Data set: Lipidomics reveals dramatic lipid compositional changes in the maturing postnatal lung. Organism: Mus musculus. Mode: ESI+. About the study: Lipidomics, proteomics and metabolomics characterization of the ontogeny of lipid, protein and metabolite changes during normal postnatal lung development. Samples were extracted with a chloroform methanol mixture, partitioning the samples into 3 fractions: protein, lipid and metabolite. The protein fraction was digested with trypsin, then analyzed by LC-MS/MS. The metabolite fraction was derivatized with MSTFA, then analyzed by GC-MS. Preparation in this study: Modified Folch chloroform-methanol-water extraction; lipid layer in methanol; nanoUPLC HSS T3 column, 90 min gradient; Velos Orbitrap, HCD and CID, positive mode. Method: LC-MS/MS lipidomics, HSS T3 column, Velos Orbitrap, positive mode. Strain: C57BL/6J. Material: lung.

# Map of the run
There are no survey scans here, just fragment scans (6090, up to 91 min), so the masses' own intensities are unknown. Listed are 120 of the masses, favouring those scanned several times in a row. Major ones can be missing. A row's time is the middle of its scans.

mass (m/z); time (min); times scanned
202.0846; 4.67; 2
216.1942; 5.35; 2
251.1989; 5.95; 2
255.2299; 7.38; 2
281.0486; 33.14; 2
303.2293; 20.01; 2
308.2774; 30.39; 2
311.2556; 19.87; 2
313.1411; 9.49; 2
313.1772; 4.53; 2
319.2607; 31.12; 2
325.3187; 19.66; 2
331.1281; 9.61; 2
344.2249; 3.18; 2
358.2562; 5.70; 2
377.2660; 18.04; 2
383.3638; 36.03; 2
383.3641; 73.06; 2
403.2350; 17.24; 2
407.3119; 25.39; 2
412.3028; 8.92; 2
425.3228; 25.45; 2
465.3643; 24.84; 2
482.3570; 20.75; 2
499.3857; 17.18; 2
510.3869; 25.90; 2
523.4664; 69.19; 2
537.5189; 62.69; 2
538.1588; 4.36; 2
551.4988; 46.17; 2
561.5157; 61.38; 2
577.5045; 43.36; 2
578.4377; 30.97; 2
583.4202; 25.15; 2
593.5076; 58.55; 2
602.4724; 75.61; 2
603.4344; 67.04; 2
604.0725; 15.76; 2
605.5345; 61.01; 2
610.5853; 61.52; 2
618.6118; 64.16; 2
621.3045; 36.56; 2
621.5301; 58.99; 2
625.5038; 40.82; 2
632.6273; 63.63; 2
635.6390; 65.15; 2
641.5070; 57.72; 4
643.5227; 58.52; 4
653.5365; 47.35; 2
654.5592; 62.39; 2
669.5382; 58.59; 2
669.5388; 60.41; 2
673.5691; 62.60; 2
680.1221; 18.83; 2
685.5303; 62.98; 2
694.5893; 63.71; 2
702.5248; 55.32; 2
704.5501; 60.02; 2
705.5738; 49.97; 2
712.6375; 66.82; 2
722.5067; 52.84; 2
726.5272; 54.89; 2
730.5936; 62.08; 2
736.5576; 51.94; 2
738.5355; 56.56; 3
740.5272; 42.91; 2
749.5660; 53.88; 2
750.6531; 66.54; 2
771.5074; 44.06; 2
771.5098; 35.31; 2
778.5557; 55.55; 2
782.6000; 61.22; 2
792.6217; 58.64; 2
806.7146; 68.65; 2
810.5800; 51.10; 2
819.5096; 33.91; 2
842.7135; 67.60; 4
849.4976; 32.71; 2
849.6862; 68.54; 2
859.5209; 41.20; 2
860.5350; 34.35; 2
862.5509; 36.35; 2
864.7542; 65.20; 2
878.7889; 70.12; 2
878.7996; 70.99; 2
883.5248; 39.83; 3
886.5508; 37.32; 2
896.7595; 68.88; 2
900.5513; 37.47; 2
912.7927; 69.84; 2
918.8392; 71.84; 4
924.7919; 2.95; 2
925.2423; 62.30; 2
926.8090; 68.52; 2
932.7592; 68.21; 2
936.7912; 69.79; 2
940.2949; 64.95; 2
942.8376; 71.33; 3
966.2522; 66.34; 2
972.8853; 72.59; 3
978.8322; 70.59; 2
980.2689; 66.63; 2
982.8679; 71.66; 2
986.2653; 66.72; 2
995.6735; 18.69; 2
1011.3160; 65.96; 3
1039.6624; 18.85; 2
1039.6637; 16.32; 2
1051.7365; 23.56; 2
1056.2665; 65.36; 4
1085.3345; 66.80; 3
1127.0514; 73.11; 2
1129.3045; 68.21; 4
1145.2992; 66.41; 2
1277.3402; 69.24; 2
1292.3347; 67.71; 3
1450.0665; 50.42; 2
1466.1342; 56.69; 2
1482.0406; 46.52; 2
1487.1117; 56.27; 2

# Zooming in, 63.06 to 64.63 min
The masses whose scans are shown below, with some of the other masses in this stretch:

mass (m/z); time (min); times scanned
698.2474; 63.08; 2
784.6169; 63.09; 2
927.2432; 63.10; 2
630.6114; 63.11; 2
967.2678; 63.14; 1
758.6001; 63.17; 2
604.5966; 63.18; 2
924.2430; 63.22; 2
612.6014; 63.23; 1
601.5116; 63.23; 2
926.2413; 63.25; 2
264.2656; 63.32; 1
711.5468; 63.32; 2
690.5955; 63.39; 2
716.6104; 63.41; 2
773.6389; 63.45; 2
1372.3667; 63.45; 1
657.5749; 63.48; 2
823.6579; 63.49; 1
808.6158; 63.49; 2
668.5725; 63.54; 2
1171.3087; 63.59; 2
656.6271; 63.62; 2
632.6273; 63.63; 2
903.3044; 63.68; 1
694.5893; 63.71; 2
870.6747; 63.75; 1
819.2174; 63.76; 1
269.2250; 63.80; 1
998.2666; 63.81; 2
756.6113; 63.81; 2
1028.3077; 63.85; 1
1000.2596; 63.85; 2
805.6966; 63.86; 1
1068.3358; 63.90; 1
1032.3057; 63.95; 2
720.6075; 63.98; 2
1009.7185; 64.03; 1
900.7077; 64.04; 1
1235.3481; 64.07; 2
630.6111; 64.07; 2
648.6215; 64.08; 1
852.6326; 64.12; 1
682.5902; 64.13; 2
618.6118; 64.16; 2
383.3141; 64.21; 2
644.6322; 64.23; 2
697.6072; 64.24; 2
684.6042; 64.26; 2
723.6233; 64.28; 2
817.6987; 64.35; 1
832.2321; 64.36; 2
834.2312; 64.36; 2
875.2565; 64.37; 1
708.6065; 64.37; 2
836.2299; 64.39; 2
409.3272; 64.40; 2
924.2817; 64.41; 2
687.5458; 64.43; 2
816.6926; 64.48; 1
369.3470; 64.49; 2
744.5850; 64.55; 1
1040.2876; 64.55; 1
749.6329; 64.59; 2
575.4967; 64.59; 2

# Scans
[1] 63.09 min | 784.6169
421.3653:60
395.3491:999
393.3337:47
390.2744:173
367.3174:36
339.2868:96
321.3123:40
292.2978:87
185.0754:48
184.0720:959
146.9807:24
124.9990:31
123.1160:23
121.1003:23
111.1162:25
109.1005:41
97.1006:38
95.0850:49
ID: Likely formula C45H86NO7P ([M+H]+, ion C45H87NO7P+). Likely class: Glycerophospholipids.
Annotated peaks:
  95.0850 C7H11+
  109.1005 C8H13+
  184.0720 C5H15NO4P+
  292.2978 C20H38N+
  321.3123 C22H41O+
  339.2868 C21H39O3+
  390.2744 C20H41NO4P+
  393.3337 C25H45O3+
  395.3491 C25H47O3+
  421.3653 C27H49O3+

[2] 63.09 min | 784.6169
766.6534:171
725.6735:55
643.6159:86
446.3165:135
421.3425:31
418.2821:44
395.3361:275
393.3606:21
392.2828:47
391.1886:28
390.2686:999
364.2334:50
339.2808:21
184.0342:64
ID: Ion formula C45H87NO7P+; adduct and structure open. This scan alone may not settle the call.

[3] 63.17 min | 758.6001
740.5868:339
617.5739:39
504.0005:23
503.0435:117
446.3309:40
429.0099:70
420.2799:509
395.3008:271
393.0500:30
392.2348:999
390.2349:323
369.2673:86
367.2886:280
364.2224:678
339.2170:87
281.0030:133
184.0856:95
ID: Best ion formula, uncertain: C43H85NO7P+.

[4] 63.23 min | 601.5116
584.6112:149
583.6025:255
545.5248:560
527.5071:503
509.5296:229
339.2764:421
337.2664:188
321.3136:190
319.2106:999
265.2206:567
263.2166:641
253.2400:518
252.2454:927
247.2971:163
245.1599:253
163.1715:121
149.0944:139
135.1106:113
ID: Best ion formula, uncertain: C39H69O4+. This scan alone may not settle the call.

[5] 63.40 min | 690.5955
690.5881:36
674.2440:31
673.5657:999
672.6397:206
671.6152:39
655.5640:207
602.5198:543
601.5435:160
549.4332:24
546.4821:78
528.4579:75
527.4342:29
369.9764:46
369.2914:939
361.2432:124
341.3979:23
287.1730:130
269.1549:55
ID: Best ion formula, uncertain: C43H80NO5+. This scan alone may not settle the call.

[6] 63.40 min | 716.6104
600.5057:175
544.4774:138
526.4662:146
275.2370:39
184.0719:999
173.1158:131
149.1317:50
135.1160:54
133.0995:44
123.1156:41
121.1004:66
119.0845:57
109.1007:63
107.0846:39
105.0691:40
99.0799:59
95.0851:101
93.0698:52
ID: Low-mass fragments fit 173.1158 C9H17O3+, 149.1317 C11H17+, 135.1160 C10H15+, 121.1004 C9H13+, 119.0845 C9H11+, 109.1007 C8H13+, 99.0799 C6H11O+, 95.0851 C7H11+, 93.0698 C7H9+. Formula: undetermined. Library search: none.

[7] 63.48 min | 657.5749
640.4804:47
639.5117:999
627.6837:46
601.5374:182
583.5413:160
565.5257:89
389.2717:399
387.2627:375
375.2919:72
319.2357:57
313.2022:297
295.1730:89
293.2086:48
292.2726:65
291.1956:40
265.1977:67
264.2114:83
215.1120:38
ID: Best ion formula, uncertain: C43H77O4+. This scan alone may not settle the call. Much of the strong signal is not assigned to this ion.

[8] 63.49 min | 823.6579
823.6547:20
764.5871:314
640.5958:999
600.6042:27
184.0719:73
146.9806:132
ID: Likely formula C46H93N2O6P ([M+Na]+, ion C46H93N2NaO6P+). Likely class: Sphingolipids.
Annotated peaks:
  146.9806 C2H5NaO4P+
  764.5871 C43H84NNaO6P+ (loss of C3H9N)
  823.6547 C46H93N2NaO6P+ (precursor)

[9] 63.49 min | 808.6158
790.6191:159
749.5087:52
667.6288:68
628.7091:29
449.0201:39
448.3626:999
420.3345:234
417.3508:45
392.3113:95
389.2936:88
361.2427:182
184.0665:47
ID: Ion formula C47H87NO7P+; adduct and structure open. This scan alone may not settle the call.

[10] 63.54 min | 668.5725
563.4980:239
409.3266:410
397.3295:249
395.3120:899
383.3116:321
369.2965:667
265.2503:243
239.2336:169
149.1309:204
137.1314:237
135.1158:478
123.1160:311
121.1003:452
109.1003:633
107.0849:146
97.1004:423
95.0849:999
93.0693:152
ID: Low-mass fragments fit 149.1309 C11H17+, 137.1314 C10H17+, 135.1158 C10H15+, 123.1160 C9H15+, 121.1003 C9H13+, 109.1003 C8H13+, 107.0849 C8H11+, 97.1004 C7H13+, 95.0849 C7H11+, 93.0693 C7H9+. Formula: undetermined. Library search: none.

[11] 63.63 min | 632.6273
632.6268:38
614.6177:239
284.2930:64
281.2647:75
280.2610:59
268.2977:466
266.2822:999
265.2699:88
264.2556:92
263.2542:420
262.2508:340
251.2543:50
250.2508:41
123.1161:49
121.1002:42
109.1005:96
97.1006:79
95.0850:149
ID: Ion formula C42H82NO2+; adduct and structure open. This scan alone may not settle the call.
Candidates for C42H81NO2 [M+H]+, with the chance of each:
  0.29 N-[(E,2S,3R)-3-hydroxyoctadec-4-en-2-yl]tetracos-15-enamide, CCCCCCCCC=CCCCCCCCCCCCCCC(=O)NC(C)C(O)C=CCCCCCCCCCCCCC
  0.03 CCCCCCCCC=CCCCCCCCCCCCCCC(=O)NCCC(O)C=CCCCCCCCCCCCCC (in silico)
  0.03 N-[(E,2R)-1-hydroxyoctadec-4-en-2-yl]tetracos-15-enamide, CCCCCCCCC=CCCCCCCCCCCCCCC(=O)NC(CO)CC=CCCCCCCCCCCCCC
  0.65 something else
Annotated peaks:
  95.0850 C7H11+
  97.1006 C7H13+
  109.1005 C8H13+
  121.1002 C9H13+
  123.1161 C9H15+
  250.2508 C17H32N+
  262.2508 C18H32N+
  266.2822 C18H36N+
  268.2977 C18H38N+
  280.2610 C18H34NO+
  284.2930 C18H38NO+
  614.6177 C42H80NO+ (loss of H2O)
  632.6268 C42H82NO2+ (precursor)

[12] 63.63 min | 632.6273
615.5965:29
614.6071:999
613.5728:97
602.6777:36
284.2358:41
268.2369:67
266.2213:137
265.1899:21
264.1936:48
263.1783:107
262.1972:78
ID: Ion formula C42H82NO2+; adduct and structure open. This scan alone may not settle the call. Much of the strong signal is not assigned to this ion.

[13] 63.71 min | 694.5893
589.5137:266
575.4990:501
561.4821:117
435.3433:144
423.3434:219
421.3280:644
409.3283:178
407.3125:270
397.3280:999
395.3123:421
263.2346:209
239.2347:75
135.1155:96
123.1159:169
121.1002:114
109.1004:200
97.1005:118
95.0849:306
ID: triacylglycerol; TG 39:2; C42H76O6; [M+NH4]+.
Annotated peaks:
  95.0849 C7H11+
  97.1005 C7H13+
  109.1004 C8H13+
  121.1002 C9H13+
  123.1159 C9H15+
  135.1155 C10H15+
  239.2347 C16H31O+
  263.2346 C18H31O+
  395.3123 C24H43O4+
  397.3280 C24H45O4+
  407.3125 C25H43O4+
  409.3283 C25H45O4+
  421.3280 C26H45O4+
  423.3434 C26H47O4+
  435.3433 C27H47O4+
  561.4821 C36H65O4+ (loss of C6H15NO2)
  575.4990 C37H67O4+ (loss of C5H13NO2)
  589.5137 C38H69O4+ (loss of C4H11NO2)

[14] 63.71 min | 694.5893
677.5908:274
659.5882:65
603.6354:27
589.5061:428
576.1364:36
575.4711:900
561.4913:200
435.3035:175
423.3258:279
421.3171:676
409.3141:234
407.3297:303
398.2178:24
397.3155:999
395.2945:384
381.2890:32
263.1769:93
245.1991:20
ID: Ion formula C42H80NO6+; adduct and structure open. This scan alone may not settle the call.

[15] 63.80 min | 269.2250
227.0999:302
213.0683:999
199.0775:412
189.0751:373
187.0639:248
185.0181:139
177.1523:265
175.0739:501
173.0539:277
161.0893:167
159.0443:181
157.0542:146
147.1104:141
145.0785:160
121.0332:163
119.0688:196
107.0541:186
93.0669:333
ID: Formula: undetermined. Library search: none.

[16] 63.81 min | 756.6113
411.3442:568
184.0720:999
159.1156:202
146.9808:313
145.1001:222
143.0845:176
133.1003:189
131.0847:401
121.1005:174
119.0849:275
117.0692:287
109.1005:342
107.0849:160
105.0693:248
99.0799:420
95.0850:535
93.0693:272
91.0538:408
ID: Low-mass fragments fit 159.1156 C12H15+, 145.1001 C11H13+, 143.0845 C11H11+, 133.1003 C10H13+, 131.0847 C10H11+, 121.1005 C9H13+, 119.0849 C9H11+, 117.0692 C9H9+, 109.1005 C8H13+, 107.0849 C8H11+, 105.0693 C8H9+, 99.0799 C6H11O+, 95.0850 C7H11+, 93.0693 C7H9+, 91.0538 C7H7+. Possible markers: 91.0538 (benzyl or tropylium). Ranked ion formulas (unconfirmed): C44H86NO6S+, score 0.12. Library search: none.

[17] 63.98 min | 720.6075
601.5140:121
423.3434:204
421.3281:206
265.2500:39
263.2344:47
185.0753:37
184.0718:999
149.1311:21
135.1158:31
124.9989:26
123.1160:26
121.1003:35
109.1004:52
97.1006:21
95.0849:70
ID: Low-mass fragments fit 109.1004 C8H13+, 95.0849 C7H11+. Formula: undetermined. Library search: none.

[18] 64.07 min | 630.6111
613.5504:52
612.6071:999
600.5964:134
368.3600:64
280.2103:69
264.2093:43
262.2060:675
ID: Ion formula C42H80NO2+; adduct and structure open. This scan alone may not settle the call.

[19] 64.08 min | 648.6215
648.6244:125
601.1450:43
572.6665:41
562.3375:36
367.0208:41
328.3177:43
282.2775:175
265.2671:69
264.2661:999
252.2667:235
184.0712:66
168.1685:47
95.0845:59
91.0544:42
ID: Fragments are those of a ceramide. Mass fits Cer 18:1;O2/24:1, C42H81NO3, as [M+H]+.
Annotated peaks:
  91.0544 C7H7+
  95.0845 C7H11+
  252.2667 C17H34N+
  264.2661 C18H34N+
  282.2775 C18H36NO+
  328.3177 C20H42NO2+
  648.6244 C42H82NO3+ (precursor)

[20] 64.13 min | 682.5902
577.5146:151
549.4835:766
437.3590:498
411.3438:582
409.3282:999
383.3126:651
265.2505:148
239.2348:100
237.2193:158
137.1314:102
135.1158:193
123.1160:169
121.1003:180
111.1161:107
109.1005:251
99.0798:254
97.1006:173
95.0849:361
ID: triacylglycerol; TG 38:1; C41H76O6; [M+NH4]+.
Annotated peaks:
  95.0849 C7H11+
  97.1006 C7H13+
  99.0798 C6H11O+
  109.1005 C8H13+
  111.1161 C8H15+
  121.1003 C9H13+
  123.1160 C9H15+
  135.1158 C10H15+
  137.1314 C10H17+
  237.2193 C16H29O+
  239.2348 C16H31O+
  265.2505 C18H33O+
  383.3126 C23H43O4+
  409.3282 C25H45O4+
  411.3438 C25H47O4+
  437.3590 C27H49O4+
  549.4835 C35H65O4+ (loss of C6H15NO2)
  577.5146 C37H69O4+ (loss of C4H11NO2)

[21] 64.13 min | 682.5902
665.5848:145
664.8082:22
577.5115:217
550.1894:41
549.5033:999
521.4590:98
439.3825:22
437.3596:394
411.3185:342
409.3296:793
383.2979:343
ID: Ion formula C41H80NO6+; adduct and structure open.

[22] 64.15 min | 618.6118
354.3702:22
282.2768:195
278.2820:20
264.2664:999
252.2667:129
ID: Cer 18:1;O2/23:0, C41H81NO3, [M+H-H2O]+; ceramide by its class-specific fragments. Double-bond positions are not determined.
Annotated peaks:
  252.2667 C17H34N+
  264.2664 C18H34N+
  282.2768 C18H36NO+

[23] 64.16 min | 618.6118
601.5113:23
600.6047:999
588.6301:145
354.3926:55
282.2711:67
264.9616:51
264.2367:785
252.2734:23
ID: Best ion formula, uncertain: C41H80NO2+.
Annotated peaks:
  600.6047 C41H78NO+ (loss of H2O)

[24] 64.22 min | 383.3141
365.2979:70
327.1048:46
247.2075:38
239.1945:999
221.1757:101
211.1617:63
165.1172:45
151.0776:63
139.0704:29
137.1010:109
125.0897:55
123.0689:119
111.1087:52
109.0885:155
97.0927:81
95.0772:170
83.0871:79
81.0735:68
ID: Ion formula C23H43O4+; adduct and structure open. This scan alone may not settle the call. Much of the strong signal is not assigned to this ion.

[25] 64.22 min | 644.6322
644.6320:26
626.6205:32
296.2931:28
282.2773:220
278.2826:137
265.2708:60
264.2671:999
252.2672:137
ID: Likely formula C43H83NO3 ([M+H-H2O]+, ion C43H82NO2+). Likely class: Sphingolipids.
Annotated peaks:
  252.2672 C17H34N+
  264.2671 C18H34N+
  278.2826 C19H36N+
  282.2773 C18H36NO+
  644.6320 C43H82NO2+ (precursor)

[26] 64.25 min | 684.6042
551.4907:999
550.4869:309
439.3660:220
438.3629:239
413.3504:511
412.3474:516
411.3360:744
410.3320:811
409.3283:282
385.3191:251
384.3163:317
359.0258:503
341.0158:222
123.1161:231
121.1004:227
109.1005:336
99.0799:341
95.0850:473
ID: Best ion formula, uncertain: C41H82NO6+.

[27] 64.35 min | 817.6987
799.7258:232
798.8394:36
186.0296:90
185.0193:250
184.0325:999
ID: Best ion formula, uncertain: C47H96N2O6P+. What was isolated is the M+2 isotope of that ion.

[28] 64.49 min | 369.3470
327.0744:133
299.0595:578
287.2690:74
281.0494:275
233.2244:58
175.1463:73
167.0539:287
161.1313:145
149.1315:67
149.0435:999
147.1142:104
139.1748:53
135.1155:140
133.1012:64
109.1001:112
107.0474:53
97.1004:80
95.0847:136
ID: Low-mass fragments fit 161.1313 C12H17+, 149.1315 C11H17+, 149.0435 C5H9O5+, 135.1155 C10H15+, 109.1001 C8H13+, 97.1004 C7H13+, 95.0847 C7H11+. Formula: undetermined. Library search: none.

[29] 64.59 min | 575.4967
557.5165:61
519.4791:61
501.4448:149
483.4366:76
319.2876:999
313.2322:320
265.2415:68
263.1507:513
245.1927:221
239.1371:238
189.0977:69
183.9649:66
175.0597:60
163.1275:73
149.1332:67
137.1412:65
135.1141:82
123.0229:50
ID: Ion formula C37H67O4+; adduct and structure open. This scan alone may not settle the call. Much of the strong signal is not assigned to this ion.

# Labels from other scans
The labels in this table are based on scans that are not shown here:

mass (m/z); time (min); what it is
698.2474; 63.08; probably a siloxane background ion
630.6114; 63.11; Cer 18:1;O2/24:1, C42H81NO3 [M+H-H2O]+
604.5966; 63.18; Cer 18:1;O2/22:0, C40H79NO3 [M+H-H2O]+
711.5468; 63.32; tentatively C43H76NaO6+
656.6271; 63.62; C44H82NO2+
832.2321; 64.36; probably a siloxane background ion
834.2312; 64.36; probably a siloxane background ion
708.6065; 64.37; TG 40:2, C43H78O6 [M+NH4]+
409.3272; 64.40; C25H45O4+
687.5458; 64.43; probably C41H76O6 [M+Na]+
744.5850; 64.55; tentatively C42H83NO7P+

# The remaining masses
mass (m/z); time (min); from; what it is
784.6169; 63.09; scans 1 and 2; probably C45H86NO7P [M+H]+
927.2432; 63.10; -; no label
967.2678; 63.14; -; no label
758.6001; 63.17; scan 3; tentatively C43H85NO7P+
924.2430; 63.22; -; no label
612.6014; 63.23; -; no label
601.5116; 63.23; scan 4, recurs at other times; tentatively C39H69O4+ (perhaps background, or a peak's tail)
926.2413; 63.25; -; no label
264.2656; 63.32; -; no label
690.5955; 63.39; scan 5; tentatively C43H80NO5+
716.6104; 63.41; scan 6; no label
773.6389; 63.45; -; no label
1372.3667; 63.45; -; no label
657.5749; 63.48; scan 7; tentatively C43H77O4+ (the spectrum may be mixed)
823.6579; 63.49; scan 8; probably C46H93N2O6P [M+Na]+
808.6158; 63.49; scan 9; probably C47H87NO7P+
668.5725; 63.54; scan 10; no label
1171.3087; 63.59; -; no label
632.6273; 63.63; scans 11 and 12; probably C42H82NO2+
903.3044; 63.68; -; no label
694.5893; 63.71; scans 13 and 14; TG 39:2, C42H76O6 [M+NH4]+
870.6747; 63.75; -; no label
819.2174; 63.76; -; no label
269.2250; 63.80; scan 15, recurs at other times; no label (perhaps background, or a peak's tail)
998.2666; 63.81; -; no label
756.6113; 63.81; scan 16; no label
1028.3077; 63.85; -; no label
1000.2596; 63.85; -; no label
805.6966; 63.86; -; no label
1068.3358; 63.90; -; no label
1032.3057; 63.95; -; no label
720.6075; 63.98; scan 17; no label
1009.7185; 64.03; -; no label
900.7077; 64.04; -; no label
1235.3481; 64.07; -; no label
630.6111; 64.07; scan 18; probably C42H80NO2+
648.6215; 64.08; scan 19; Cer 18:1;O2/24:1, C42H81NO3 [M+H]+
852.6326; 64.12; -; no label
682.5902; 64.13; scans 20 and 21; TG 38:1, C41H76O6 [M+NH4]+
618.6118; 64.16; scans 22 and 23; Cer 18:1;O2/23:0, C41H81NO3 [M+H-H2O]+
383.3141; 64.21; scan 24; probably C23H43O4+ (the spectrum may be mixed)
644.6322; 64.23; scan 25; probably C43H83NO3 [M+H-H2O]+
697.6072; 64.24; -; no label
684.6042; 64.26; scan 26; tentatively C41H82NO6+
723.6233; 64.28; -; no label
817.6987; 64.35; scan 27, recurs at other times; perhaps an isotope peak of C47H96N2O6P+ (perhaps background, or a peak's tail)
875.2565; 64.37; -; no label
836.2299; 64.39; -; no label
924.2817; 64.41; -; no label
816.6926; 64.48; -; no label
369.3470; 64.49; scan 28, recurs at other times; no label (perhaps background, or a peak's tail)
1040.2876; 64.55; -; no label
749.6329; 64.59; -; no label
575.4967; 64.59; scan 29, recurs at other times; probably C37H67O4+ (the spectrum may be mixed) (perhaps background, or a peak's tail)